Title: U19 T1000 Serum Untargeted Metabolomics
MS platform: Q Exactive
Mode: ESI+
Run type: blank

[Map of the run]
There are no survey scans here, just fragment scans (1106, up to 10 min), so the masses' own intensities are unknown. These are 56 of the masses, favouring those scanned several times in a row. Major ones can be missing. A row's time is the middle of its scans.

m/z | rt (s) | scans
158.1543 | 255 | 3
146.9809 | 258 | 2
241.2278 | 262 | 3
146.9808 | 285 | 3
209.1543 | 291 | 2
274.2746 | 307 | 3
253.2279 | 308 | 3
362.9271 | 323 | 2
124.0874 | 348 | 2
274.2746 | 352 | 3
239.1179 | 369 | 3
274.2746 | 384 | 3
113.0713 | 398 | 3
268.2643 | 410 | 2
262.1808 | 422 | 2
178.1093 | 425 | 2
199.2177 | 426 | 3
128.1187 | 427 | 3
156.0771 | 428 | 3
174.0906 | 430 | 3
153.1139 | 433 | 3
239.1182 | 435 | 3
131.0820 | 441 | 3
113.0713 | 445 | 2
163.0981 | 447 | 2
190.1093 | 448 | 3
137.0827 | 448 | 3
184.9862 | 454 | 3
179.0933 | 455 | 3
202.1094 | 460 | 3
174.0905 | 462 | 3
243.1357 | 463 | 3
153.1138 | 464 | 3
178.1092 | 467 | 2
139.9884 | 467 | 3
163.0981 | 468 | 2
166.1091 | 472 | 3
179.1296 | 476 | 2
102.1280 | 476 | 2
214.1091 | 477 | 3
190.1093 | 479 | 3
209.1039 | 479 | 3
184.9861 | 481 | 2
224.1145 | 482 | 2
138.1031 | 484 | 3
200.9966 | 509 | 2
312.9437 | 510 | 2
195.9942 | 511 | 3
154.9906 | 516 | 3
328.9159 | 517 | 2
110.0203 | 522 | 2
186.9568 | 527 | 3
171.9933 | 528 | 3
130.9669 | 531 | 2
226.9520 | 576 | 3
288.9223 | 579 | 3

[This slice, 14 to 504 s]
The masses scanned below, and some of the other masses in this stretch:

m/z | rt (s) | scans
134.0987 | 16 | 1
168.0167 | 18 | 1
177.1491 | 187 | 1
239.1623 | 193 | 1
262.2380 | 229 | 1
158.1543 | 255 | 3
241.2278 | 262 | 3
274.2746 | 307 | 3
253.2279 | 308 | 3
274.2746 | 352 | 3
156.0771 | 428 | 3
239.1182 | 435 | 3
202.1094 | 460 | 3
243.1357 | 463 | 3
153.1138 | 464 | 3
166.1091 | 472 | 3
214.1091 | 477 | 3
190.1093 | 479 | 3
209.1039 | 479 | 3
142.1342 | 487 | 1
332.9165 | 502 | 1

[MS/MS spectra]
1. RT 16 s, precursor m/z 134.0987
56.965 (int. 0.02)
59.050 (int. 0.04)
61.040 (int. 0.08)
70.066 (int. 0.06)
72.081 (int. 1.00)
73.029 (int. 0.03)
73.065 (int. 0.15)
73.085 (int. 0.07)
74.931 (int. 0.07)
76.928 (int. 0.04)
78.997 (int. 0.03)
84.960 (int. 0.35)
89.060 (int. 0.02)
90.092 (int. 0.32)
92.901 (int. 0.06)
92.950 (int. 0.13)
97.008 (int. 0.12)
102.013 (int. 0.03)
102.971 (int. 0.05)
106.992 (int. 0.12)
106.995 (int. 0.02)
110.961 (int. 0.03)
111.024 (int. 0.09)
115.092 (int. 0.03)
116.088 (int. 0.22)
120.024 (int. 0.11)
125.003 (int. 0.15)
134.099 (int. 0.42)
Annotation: Precursor loses H2O to 116.088. Small ions: 72.081 C4H10N+. Formula: undetermined. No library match.

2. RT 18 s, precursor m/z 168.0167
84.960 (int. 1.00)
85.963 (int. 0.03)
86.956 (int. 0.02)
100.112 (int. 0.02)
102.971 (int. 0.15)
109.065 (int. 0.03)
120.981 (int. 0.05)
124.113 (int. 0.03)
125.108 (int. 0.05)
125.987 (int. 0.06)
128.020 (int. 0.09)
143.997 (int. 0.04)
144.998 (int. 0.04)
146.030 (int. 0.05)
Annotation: Reads as inorganic or metal-containing ion. This scan alone may not settle the call.

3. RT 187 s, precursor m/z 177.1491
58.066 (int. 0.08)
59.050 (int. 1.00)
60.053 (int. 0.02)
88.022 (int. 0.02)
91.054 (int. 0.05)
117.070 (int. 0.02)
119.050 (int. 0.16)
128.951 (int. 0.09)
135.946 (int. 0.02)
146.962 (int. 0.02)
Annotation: Likely formula C9H20O3 ([M+H]+, ion C9H21O3+).
Peak formulas, by exact mass: 59.050 C3H7O+ (loss of C6H14O2)
Possible structures for C9H20O3 [M+H]+ (probability): 21% 1-(1-propoxypropan-2-yloxy)propan-2-ol, CCCOCC(C)OCC(C)O | 79% none of these

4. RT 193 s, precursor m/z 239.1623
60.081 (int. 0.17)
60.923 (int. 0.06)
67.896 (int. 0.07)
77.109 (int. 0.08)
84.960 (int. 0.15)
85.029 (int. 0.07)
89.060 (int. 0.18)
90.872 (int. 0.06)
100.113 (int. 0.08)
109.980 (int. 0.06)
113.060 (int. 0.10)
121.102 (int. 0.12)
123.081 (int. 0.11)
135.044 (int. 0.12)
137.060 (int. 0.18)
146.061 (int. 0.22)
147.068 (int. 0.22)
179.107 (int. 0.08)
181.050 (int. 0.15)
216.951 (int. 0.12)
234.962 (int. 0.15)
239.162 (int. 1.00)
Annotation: Tentative composition C12H24NaO3+. Another ion of the same compound would help confirm this.

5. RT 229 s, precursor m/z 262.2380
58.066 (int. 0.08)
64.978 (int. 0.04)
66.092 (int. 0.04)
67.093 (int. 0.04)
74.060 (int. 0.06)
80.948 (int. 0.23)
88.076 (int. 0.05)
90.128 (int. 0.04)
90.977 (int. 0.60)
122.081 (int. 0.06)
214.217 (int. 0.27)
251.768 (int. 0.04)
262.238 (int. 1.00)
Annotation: Tentative composition C14H32NO3+. This scan alone may not settle the call.

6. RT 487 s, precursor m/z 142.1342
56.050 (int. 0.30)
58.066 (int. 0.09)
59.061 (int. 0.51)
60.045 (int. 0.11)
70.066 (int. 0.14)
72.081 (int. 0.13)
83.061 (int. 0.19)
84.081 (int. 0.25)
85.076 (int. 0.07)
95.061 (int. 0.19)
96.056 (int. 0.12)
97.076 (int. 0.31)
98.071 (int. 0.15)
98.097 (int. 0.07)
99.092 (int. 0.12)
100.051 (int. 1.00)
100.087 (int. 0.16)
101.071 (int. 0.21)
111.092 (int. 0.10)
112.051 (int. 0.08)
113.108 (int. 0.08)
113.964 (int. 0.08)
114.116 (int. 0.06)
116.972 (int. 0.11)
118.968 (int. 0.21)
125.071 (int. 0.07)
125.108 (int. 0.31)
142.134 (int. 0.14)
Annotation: Ion formula C7H16N3+; adduct and structure open.
Peak formulas, by exact mass: 56.050 C3H6N+ (loss of C4H10N2) | 58.066 C3H8N+ (loss of C4H8N2) | 59.061 C2H7N2+ (loss of C5H9N) | 70.066 C4H8N+ (loss of C3H8N2) | 72.081 C4H10N+ (loss of C3H6N2) | 83.061 C4H7N2+ (loss of C3H9N) | 84.081 C5H10N+ (loss of C2H6N2) | 85.076 C4H9N2+ (loss of C3H7N) | 97.076 C5H9N2+ (loss of C2H7N) | 98.071 C4H8N3+ (loss of C3H8) | 98.097 C6H12N+ (loss of CH4N2) | 99.092 C5H11N2+ (loss of C2H5N) | 100.087 C4H10N3+ (loss of C3H6) | 111.092 C6H11N2+ (loss of CH5N) | 113.108 C6H13N2+ (loss of CH3N) | 125.108 C7H13N2+ (loss of NH3) | 142.134 C7H16N3+ (precursor)

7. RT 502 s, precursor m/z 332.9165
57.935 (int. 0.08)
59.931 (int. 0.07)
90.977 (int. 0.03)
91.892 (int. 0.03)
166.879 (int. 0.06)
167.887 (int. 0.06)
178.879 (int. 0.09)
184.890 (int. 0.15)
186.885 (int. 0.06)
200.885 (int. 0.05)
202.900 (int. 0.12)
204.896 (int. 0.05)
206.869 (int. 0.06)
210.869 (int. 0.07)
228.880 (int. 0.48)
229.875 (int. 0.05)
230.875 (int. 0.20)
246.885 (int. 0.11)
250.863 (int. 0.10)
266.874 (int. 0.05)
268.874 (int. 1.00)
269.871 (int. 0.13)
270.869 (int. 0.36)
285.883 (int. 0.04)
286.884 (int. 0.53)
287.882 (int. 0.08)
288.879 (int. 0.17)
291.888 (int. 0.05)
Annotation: Reads as inorganic or metal-containing ion.

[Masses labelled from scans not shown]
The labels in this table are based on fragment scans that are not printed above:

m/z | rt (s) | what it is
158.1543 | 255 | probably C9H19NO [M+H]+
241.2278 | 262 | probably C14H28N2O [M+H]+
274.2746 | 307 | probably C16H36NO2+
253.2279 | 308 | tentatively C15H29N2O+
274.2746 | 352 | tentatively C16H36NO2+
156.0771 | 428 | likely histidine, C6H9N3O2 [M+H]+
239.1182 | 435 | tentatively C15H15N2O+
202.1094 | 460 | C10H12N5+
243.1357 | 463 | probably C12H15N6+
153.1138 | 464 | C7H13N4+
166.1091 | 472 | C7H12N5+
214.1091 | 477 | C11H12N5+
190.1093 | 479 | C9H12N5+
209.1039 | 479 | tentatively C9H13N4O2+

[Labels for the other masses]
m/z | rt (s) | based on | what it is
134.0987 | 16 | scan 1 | unlabelled
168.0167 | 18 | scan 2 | probably an inorganic or metal-containing ion
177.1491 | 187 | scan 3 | probably C9H20O3 [M+H]+
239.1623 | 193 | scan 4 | tentatively C12H24NaO3+
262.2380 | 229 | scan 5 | tentatively C14H32NO3+
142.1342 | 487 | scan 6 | C7H16N3+
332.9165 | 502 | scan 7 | probably an inorganic or metal-containing ion